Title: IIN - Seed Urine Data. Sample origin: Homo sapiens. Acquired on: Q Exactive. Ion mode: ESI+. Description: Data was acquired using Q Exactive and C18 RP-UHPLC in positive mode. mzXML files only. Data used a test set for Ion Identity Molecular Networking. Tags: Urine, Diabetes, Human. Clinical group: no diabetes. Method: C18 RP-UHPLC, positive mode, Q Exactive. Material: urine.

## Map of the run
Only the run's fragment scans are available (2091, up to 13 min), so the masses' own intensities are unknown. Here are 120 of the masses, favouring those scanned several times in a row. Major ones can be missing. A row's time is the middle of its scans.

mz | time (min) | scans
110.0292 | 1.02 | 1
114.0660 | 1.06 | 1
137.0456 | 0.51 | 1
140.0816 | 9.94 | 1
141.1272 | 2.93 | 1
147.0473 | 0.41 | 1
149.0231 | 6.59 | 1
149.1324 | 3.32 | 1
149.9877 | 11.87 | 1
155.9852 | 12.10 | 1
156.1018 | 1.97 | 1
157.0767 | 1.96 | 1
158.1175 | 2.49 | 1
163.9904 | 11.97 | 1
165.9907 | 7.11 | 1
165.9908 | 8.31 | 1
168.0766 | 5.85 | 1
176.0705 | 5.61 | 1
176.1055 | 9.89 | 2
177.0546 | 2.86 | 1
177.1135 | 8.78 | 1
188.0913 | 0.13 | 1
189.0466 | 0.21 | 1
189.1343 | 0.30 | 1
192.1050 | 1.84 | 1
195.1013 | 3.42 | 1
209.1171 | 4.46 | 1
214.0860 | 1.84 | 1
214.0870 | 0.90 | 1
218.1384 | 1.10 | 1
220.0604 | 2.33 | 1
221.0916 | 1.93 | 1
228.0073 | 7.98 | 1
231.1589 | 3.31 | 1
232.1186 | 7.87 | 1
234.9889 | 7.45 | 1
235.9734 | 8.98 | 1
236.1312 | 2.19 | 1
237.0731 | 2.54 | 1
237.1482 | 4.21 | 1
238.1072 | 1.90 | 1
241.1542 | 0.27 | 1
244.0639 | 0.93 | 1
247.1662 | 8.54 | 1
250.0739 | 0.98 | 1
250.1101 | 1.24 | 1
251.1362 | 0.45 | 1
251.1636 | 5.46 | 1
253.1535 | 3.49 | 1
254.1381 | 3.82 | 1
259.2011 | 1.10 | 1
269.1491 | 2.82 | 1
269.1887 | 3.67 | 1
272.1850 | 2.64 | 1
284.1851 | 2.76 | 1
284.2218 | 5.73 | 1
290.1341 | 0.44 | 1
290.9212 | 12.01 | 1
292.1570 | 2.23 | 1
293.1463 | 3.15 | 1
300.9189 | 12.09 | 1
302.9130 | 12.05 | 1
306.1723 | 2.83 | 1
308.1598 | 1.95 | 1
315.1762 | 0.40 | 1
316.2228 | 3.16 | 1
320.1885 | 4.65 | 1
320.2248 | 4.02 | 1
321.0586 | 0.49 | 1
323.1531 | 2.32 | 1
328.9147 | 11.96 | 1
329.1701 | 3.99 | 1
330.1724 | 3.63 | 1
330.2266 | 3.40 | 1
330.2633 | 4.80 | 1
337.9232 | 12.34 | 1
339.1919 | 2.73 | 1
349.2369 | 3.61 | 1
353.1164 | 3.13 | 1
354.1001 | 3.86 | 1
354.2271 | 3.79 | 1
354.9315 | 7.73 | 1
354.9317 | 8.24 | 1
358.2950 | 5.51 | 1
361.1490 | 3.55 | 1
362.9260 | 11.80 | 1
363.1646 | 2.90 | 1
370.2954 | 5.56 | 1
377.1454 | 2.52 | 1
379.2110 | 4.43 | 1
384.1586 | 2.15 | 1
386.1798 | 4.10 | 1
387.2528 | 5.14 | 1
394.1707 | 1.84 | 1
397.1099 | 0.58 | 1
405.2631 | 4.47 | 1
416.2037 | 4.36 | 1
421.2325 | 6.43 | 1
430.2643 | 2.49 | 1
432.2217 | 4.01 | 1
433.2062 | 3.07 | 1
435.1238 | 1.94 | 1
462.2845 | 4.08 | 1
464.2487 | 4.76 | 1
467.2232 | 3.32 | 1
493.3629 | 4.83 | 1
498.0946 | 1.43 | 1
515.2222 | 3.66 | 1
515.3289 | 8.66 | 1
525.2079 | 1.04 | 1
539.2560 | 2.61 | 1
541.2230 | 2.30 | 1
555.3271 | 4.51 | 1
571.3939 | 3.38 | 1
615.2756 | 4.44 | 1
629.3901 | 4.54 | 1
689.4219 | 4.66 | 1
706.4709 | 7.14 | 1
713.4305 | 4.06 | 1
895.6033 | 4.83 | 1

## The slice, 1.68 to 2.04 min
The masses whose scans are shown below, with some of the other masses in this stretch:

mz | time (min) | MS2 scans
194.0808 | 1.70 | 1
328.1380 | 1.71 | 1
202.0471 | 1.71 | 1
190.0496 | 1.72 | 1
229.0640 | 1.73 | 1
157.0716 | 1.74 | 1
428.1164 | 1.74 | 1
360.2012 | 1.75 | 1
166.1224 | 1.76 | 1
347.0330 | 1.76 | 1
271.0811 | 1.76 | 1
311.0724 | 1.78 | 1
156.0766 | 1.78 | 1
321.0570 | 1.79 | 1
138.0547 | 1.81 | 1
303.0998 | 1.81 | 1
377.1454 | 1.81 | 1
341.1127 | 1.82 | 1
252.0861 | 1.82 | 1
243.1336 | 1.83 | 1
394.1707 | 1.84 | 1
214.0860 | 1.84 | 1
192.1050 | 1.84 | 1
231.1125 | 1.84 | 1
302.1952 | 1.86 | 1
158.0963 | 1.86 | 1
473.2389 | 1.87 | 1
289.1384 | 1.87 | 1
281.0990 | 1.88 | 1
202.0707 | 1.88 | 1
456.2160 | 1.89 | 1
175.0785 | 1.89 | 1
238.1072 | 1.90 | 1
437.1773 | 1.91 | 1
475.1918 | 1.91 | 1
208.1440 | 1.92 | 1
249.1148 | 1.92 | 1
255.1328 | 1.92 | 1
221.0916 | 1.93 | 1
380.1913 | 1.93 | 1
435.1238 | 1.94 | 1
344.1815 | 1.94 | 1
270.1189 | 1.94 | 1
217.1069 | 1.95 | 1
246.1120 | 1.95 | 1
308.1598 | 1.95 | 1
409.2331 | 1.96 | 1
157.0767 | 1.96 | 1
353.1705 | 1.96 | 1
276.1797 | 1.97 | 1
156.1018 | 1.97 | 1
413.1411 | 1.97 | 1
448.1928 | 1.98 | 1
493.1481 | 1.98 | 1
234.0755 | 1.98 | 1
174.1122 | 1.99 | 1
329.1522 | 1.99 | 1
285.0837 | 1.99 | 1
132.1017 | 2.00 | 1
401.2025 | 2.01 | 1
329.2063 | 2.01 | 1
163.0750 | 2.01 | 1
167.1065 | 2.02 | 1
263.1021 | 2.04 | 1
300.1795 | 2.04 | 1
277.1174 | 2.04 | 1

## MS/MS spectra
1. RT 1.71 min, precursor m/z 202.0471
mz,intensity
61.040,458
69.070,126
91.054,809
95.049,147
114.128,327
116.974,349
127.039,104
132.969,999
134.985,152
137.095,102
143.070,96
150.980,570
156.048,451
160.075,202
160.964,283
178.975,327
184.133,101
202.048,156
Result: Tentative composition C9H9NNaO3+. Another ion of the same compound would help confirm this. Much of the strong signal is not assigned to this ion.

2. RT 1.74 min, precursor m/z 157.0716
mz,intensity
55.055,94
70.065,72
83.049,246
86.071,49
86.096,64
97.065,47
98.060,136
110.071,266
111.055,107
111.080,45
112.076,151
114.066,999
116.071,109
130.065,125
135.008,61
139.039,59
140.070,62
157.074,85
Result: Composition C5H9N4O2+; not identified further.

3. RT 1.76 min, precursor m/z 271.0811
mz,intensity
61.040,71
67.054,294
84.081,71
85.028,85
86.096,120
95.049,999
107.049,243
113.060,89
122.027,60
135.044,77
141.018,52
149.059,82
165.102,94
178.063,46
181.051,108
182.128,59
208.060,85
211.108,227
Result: Neutral losses: C6H8O6 to 95.049. Fragments with one fitting formula: 113.060 C6H9O2+, 107.049 C7H7O+, 95.049 C6H7O+, 85.028 C4H5O2+, 84.081 C5H10N+, 67.054 C5H7+.

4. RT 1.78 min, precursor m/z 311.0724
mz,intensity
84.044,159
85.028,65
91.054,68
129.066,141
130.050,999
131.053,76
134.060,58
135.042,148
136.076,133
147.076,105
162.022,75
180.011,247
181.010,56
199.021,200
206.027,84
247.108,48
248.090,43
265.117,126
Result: Neutral losses: C6H8O6 to 135.042. Fragments with one fitting formula: 147.076 C5H11N2O3+, 91.054 C7H7+, 85.028 C4H5O2+, 84.044 C4H6NO+. Often a marker: 84.044 (glutamate or glutamine fragment); isomers are possible. Tentative formulas, best first: C10H19N2O5S2+ 0.30.

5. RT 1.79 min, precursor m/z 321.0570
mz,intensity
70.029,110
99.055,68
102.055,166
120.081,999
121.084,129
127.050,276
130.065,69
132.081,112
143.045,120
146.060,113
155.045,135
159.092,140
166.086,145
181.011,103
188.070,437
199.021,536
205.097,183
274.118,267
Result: Fragments with one fitting formula: 155.045 C6H7N2O3+, 143.045 C5H7N2O3+, 127.050 C5H7N2O2+, 120.081 C8H10N+, 102.055 C4H8NO2+, 99.055 C4H7N2O+, 70.029 C3H4NO+. Often a marker: 120.081 (phenylalanine immonium); isomers are possible. Tentative formulas, best first: C11H17N2O5S2+ 0.11.

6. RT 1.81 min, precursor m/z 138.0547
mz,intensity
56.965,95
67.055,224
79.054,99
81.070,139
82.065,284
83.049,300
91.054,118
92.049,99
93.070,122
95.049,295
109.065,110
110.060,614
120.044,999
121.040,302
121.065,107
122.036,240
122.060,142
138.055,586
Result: Neutral losses: H2O to 120.044, CO to 110.060, HNCO to 95.049. Fragments with one fitting formula: 122.060 C7H8NO+, 110.060 C6H8NO+, 95.049 C6H7O+, 92.049 C6H6N+, 91.054 C7H7+, 83.049 C5H7O+, 82.065 C5H8N+, 79.054 C6H7+, 67.055 C5H7+.

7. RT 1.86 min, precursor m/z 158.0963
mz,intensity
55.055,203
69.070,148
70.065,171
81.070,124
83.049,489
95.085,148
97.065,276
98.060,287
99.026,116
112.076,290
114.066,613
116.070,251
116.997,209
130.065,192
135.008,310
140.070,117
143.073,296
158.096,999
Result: Tentative composition C11H12N+. Possibly formed in the source.

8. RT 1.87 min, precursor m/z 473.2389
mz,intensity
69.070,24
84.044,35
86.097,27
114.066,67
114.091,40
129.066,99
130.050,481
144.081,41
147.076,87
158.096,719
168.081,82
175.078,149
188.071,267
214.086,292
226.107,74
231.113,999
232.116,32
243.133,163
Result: Tentative composition C24H33N4O6+. Confidence 0.69.
Peaks: 114.066 C4H8N3O+ | 114.091 C6H12NO+ | 129.066 C5H9N2O2+ | 130.050 C5H8NO3+ | 144.081 C10H10N+ | 147.076 C5H11N2O3+ | 158.096 C11H12N+ | 168.081 C12H10N+ | 188.071 C11H10NO2+ | 214.086 C13H12NO2+ | 226.107 C11H16NO4+ | 231.113 C13H15N2O2+ | 243.133 C11H19N2O4+

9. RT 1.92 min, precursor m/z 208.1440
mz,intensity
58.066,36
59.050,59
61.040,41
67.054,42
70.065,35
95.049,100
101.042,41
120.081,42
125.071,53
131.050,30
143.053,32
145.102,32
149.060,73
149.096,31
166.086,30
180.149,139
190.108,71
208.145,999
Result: Neutral losses: CO to 180.149. Fragments with one fitting formula: 149.096 C10H13O+, 120.081 C8H10N+, 95.049 C6H7O+, 70.065 C4H8N+, 67.054 C5H7+, 59.050 C3H7O+, 58.066 C3H8N+. Often a marker: 120.081 (phenylalanine immonium), 70.065 (proline immonium); isomers are possible.

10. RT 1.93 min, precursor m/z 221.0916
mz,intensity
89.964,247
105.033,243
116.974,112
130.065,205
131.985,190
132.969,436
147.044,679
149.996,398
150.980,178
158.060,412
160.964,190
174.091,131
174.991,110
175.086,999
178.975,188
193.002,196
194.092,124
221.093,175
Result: C11H13N2O3+; most likely C11H12N2O3 as [M+H]+. No structure assigned. Confidence 0.81.
Structure candidates for C11H12N2O3 [M+H]+, most likely first: Oxindolylalanine, NC(CC1C(=O)Nc2ccccc21)C(=O)O 0.49 | something else 0.51
Peaks: 105.033 C7H5O+ | 130.065 C9H8N+ (loss of C2H5NO3) | 147.044 C9H7O2+ (loss of C2H6N2O) | 158.060 C10H8NO+ (loss of CH5NO2) | 175.086 C10H11N2O+ (loss of CH2O2) | 221.093 C11H13N2O3+ (precursor)

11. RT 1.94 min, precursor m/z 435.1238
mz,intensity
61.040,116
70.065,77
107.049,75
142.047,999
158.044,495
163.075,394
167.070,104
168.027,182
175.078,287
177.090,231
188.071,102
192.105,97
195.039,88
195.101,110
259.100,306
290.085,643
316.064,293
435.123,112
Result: Likely N6-Threonylcarbamoyladenosine, CC(O)C(NC(=O)Nc1ncnc2c1ncn2C1OC(CO)C(O)C1O)C(=O)O (C15H20N6O8, [M+Na]+). Confidence 0.72. Class: Purine nucleosides.
Structure candidates for C15H20N6O8 [M+Na]+, most likely first: N6-Threonylcarbamoyladenosine, CC(O)C(NC(=O)Nc1ncnc2c1ncn2C1OC(CO)C(O)C1O)C(=O)O 0.72 | something else 0.28
Peaks: 70.065 C4H8N+ | 107.049 C7H7O+ | 142.047 C4H9NNaO3+ | 163.075 C10H11O2+ | 167.070 C9H11O3+ | 168.027 C5H7NNaO4+ | 177.090 C11H13O2+ | 188.071 C11H10NO2+ | 195.101 C11H15O3+ | 316.064 C11H11N5NaO5+ | 435.123 C15H20N6NaO8+ (precursor)

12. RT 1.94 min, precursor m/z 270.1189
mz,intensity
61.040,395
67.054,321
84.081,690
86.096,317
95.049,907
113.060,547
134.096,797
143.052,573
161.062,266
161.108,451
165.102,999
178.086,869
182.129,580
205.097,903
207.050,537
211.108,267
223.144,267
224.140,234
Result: Fragments with one fitting formula: 67.054 C5H7+.

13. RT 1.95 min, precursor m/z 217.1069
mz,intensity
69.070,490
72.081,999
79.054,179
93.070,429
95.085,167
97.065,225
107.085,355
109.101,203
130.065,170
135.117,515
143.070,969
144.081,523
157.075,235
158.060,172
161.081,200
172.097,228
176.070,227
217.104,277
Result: Fragments with one fitting formula: 172.097 C8H14NO3+, 157.075 C10H9N2+, 144.081 C10H10N+, 143.070 C7H11O3+, 130.065 C9H8N+, 109.101 C8H13+, 107.085 C8H11+, 97.065 C6H9O+, 95.085 C7H11+, 93.070 C7H9+, 79.054 C6H7+, 72.081 C4H10N+, 69.070 C5H9+. Often a marker: 130.065 (indole methylene); isomers are possible.

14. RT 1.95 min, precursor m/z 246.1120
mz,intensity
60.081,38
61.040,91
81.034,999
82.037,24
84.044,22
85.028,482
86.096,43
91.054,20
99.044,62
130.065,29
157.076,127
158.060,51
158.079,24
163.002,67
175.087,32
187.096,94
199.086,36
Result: Tentative composition C14H16NO3+. Confidence 0.82.
Peaks: 81.034 C5H5O+ | 85.028 C4H5O2+ | 99.044 C5H7O2+ | 158.060 C10H8NO+ (loss of C4H8O2)

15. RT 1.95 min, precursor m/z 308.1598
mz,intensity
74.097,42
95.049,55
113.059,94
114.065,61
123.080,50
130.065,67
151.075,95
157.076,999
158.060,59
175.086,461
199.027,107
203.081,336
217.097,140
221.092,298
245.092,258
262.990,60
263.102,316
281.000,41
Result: Neutral losses: C2H7N to 263.102, C3H9NO2 to 217.097. Fragments with one fitting formula: 157.076 C10H9N2+, 130.065 C9H8N+, 123.080 C8H11O+, 95.049 C6H7O+. Tentative formulas, best first: C15H22N3O4+ 0.47.

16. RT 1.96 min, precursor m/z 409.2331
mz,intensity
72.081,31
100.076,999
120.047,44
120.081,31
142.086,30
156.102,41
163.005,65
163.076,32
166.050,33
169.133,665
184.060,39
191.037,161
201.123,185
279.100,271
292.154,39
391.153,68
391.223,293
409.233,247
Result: Neutral losses: H2O to 391.223. Tentative formulas, best first: C21H33N2O6+ 0.69. The first would be C21H32N2O6 as [M+H]+. If C21H33N2O6+: assigned product ions: 391.223 C21H31N2O5+, 201.123 C9H17N2O3+, 169.133 C9H17N2O+, 156.102 C8H14NO2+, 100.076 C5H10NO+.

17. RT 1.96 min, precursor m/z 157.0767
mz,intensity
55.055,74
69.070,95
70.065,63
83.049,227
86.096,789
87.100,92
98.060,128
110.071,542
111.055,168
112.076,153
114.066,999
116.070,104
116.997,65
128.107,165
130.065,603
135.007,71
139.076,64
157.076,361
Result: Tentative composition C10H9N2+. A better scan would help confirm this. Much of the strong signal is not assigned to this ion.

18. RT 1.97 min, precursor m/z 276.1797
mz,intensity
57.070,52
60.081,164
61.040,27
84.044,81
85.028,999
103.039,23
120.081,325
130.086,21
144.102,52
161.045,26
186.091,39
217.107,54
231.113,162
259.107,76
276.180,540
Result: Tentative composition C13H26NO5+. Confidence 0.63.
Peaks: 57.070 C4H9+ | 60.081 C3H10N+ | 84.044 C4H6NO+ | 85.028 C4H5O2+ | 120.081 C8H10N+ | 144.102 C7H14NO2+ | 217.107 C10H17O5+ (loss of C3H9N) | 276.180 C13H26NO5+ (precursor)

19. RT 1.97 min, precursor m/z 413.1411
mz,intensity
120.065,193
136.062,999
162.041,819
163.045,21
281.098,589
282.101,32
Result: Comes out with scan 11, and the two masses fit one molecule, C15H20N6O8, as [M+Na]+ there and [M+H]+ here. [M+H]+ of N6-Threonylcarbamoyladenosine (C15H20N6O8); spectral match. CC(O)C(NC(=O)Nc1ncnc2c1ncn2C1OC(CO)C(O)C1O)C(=O)O. Class: Purine nucleosides.
Peaks: 120.065 C4H10NO3+ (piece *NC(C(=O)O)C(C)O) | 136.062 C5H6N5+ protonated adenine | 162.041 C6H4N5O+

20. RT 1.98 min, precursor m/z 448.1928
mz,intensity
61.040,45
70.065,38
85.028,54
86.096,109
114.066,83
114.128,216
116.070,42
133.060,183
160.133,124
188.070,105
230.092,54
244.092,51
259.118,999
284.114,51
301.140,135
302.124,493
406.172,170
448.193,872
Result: Tentatively NC1=NC2NCC(CNc3ccc(C(=O)NC(CCC(=O)O)C(=O)O)cc3)NC2C(=O)N1 (C19H25N7O6, [M+H]+). Confidence 0.53. Class: Carboxylic acids and derivatives. A better scan would help confirm this.
Structure candidates for C19H25N7O6 [M+H]+, most likely first: NC1=NC2NCC(CNc3ccc(C(=O)NC(CCC(=O)O)C(=O)O)cc3)NC2C(=O)N1 0.53 | something else 0.47
Peaks: 85.028 C4H5O2+ | 86.096 C5H12N+ | 114.066 C4H8N3O+ | 114.128 C7H16N+ | 116.070 C5H10NO2+ | 133.060 C4H9N2O3+ | 160.133 C8H18NO2+ | 188.070 C11H10NO2+ | 230.092 C12H12N3O2+ | 244.092 C9H14N3O5+ | 302.124 C14H16N5O3+ | 406.172 C18H24N5O6+ (loss of CH2N2) | 448.193 C19H26N7O6+ (precursor)

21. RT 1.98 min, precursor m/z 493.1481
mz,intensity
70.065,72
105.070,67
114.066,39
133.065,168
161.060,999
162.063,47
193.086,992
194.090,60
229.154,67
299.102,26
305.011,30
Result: Tentative composition C27H25O9+. Confidence 0.51.
Peaks: 105.070 C8H9+ | 133.065 C9H9O+ | 161.060 C10H9O2+ | 193.086 C11H13O3+

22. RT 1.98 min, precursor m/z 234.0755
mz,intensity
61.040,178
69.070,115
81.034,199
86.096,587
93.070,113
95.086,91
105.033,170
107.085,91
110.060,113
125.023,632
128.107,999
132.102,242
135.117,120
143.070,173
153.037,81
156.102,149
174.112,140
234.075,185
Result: Tentative composition C12H12NO4+. Another ion of the same compound would help confirm this.

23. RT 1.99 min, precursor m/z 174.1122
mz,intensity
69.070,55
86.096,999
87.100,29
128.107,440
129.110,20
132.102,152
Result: [M+H]+ of C8H15NO3; a weak lead is N-acetyl-l-leucine, CC(=O)NC(CC(C)C)C(=O)O or something close to it. Confidence 0.64. Class: Carboxylic acids and derivatives.
Peaks: 69.070 C5H9+ | 86.096 C5H12N+ (loss of C3H4O3) | 128.107 C7H14NO+ (loss of CH2O2) | 132.102 C6H14NO2+ (loss of C2H2O)

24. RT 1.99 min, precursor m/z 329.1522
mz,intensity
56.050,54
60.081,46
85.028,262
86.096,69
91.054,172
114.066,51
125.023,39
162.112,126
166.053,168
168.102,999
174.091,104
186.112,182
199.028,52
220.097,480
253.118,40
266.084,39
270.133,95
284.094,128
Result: Tentative composition C15H25N2O4S+. A better scan would help confirm this. Confidence 0.75.
Peaks: 56.050 C3H6N+ | 60.081 C3H10N+ | 85.028 C4H5O2+ | 86.096 C5H12N+ | 91.054 C7H7+ | 162.112 C7H16NO3+ | 166.053 C5H12NO3S+ | 168.102 C9H14NO2+ | 174.091 C11H12NO+ | 186.112 C9H16NO3+ | 220.097 C12H14NO3+ | 284.094 C13H18NO4S+ (loss of C2H7N)

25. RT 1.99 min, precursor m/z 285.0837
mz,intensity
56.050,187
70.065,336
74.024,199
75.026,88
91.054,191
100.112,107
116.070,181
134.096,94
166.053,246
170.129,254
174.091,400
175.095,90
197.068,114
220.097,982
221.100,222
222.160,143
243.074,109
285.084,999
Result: C13H14N2NaO4+; most likely C13H14N2O4 as [M+Na]+. No structure assigned. Another ion of the same compound would help confirm this. Confidence 0.89.
Peaks: 56.050 C3H6N+ | 70.065 C4H8N+ | 74.024 C2H4NO2+ | 91.054 C7H7+ | 116.070 C5H10NO2+ | 134.096 C9H12N+ | 166.053 C11H6N2+• | 174.091 C11H12NO+ | 197.068 C10H10N2NaO+ (loss of C3H4O3) | 220.097 C12H14NO3+ (loss of CNNaO) | 243.074 C11H12N2NaO3+ (loss of C2H2O) | 285.084 C13H14N2NaO4+ (precursor)

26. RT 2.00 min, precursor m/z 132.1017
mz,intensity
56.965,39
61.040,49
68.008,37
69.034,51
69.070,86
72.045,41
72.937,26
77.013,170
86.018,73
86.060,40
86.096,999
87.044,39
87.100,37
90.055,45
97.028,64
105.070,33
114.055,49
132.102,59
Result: C6H14NO2+; most likely C6H13NO2 as [M+H]+. No structure assigned. A better scan would help confirm this. Confidence 0.84.
Structure candidates for C6H13NO2 [M+H]+, most likely first: Leucine, CC(C)CC(N)C(=O)O 0.06 | Norleucine, CCCCC(N)C(=O)O 0.04 | butylaminomethyl formate, CCCCNCOC=O 0.03 | Isoleucine, CCC(C)C(N)C(=O)O 0.03 | something else 0.84
Peaks: 69.034 C4H5O+ | 69.070 C5H9+ (loss of CH5NO2) | 72.045 C3H6NO+ (loss of C3H8O) | 86.060 C4H8NO+ (loss of C2H6O) | 86.096 C5H12N+ (loss of CH2O2) | 90.055 C3H8NO2+ (loss of C3H6) | 132.102 C6H14NO2+ (precursor)

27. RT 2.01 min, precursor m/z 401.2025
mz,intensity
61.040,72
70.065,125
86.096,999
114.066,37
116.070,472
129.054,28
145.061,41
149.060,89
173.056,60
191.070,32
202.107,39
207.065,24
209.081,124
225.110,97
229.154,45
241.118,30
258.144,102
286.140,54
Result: C17H29N4O7+; most likely C17H28N4O7 as [M+H]+. No structure assigned. Confidence 0.85.
Peaks: 70.065 C4H8N+ | 86.096 C5H12N+ | 116.070 C5H10NO2+ | 145.061 C5H9N2O3+ | 149.060 C9H9O2+ | 173.056 C6H9N2O4+ | 209.081 C11H13O4+ | 229.154 C11H21N2O3+ | 258.144 C11H20N3O4+ | 286.140 C12H20N3O5+

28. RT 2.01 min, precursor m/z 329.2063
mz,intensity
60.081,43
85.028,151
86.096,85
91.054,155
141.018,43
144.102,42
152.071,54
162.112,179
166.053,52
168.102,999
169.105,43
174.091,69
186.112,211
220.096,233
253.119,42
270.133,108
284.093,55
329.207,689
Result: C16H29N2O5+; most likely C16H28N2O5 as [M+H]+. No structure assigned. Confidence 0.78.
Structure candidates for C16H28N2O5 [M+H]+, most likely first: C[N+](C)(C)CC(CC(=O)[O-])OC(=O)CCC(=O)N1CCCCC1 (in silico) 0.18 | something else 0.82
Peaks: 60.081 C3H10N+ | 85.028 C4H5O2+ | 86.096 C5H12N+ | 91.054 C7H7+ | 141.018 C6H5O4+ | 144.102 C7H14NO2+ | 152.071 C8H10NO2+ | 162.112 C7H16NO3+ | 168.102 C9H14NO2+ | 174.091 C11H12NO+ | 186.112 C9H16NO3+ | 270.133 C13H20NO5+ (loss of C3H9N) | 329.207 C16H29N2O5+ (precursor)

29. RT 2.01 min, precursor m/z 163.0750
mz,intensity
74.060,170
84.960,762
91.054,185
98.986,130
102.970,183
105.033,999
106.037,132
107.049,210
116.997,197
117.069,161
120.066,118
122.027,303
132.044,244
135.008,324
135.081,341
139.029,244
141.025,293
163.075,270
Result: C10H11O2+; most likely C10H10O2 as [M+H]+. No structure assigned.

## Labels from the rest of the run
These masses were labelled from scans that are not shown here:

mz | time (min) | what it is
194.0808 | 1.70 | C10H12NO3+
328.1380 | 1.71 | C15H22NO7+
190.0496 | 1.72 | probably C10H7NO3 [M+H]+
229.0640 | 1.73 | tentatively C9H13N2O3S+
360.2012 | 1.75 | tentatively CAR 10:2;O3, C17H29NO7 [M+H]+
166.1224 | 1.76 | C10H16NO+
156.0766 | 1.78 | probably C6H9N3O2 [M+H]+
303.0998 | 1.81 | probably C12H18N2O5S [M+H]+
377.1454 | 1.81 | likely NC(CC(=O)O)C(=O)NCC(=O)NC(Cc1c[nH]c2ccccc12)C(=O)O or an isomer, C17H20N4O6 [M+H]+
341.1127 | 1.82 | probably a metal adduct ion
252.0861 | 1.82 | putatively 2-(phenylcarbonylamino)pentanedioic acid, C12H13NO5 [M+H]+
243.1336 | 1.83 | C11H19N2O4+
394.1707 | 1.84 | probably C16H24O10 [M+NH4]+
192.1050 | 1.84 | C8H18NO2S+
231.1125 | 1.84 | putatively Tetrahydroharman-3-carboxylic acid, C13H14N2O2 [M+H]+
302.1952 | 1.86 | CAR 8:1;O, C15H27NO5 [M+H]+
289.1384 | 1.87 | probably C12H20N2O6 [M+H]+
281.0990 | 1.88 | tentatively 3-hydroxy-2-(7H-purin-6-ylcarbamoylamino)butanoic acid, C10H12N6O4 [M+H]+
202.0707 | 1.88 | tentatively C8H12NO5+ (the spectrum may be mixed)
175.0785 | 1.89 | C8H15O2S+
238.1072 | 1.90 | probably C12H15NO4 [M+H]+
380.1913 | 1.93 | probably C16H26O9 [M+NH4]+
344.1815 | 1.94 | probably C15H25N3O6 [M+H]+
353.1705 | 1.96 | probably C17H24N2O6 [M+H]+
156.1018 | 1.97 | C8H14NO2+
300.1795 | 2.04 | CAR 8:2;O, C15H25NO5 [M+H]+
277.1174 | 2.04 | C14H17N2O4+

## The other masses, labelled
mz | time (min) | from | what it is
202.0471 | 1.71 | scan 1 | tentatively C9H9NNaO3+ (the spectrum may be mixed)
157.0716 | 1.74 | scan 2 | probably C5H9N4O2+
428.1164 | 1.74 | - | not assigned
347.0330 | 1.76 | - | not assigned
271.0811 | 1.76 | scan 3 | not assigned
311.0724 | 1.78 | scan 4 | not assigned
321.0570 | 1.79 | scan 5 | not assigned
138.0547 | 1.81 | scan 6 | not assigned
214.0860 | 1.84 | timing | probably [M+H-NH3]+ of the molecule that gives 231.1125 (putatively Tetrahydroharman-3-carboxylic acid)
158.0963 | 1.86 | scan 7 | tentatively C11H12N+
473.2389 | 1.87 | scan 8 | tentatively C24H33N4O6+
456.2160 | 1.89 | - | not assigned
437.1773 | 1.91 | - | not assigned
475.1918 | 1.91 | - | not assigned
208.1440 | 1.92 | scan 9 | not assigned
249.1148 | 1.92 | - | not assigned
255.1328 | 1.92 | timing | probably [M+NH4]+ of the molecule that gives 238.1072 (C12H15NO4)
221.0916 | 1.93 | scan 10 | probably C11H12N2O3 [M+H]+
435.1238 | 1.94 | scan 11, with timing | probably [M+Na]+ of the molecule that gives 413.1411 (putatively N6-Threonylcarbamoyladenosine)
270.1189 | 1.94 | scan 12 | not assigned
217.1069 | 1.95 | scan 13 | not assigned
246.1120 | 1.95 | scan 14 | tentatively C14H16NO3+
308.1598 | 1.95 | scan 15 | not assigned
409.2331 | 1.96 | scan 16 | not assigned
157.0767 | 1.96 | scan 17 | tentatively C10H9N2+ (the spectrum may be mixed)
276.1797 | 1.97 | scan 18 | tentatively C13H26NO5+
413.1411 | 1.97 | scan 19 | putatively N6-Threonylcarbamoyladenosine, C15H20N6O8 [M+H]+
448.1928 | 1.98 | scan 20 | tentatively NC1=NC2NCC(CNc3ccc(C(=O)NC(CCC(=O)O)C(=O)O)cc3)NC2C(=O)N1, C19H25N7O6 [M+H]+
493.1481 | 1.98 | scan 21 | tentatively C27H25O9+
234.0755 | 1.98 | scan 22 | tentatively C12H12NO4+
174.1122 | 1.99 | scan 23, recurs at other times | tentatively N-acetyl-l-leucine or an isomer, C8H15NO3 [M+H]+ (perhaps background, or a peak's tail)
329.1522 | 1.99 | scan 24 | tentatively C15H25N2O4S+
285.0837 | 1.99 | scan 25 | probably C13H14N2O4 [M+Na]+
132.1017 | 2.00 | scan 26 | probably C6H13NO2 [M+H]+
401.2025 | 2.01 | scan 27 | probably C17H28N4O7 [M+H]+
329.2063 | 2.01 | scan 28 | probably C16H28N2O5 [M+H]+
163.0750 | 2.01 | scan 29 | probably C10H10O2 [M+H]+
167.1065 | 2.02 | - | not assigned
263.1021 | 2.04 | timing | probably [M+H]+ of the molecule that gives 285.0837 (C13H14N2O4)

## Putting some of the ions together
- At 1.84 min, 2 masses probably come from one molecule, putatively Tetrahydroharman-3-carboxylic acid (C13H14N2O2): 231.1125 [M+H]+ and 214.0860 [M+H-NH3]+.
- At 1.90 min, 2 masses probably come from one molecule, C12H15NO4: 238.1072 [M+H]+ and 255.1328 [M+NH4]+.
- At 1.97 min, 2 masses probably come from one molecule, putatively N6-Threonylcarbamoyladenosine (C15H20N6O8): 413.1411 [M+H]+ and 435.1238 [M+Na]+.
- At 1.99 min, 2 masses probably come from one molecule, C13H14N2O4: 285.0837 [M+Na]+ and 263.1021 [M+H]+.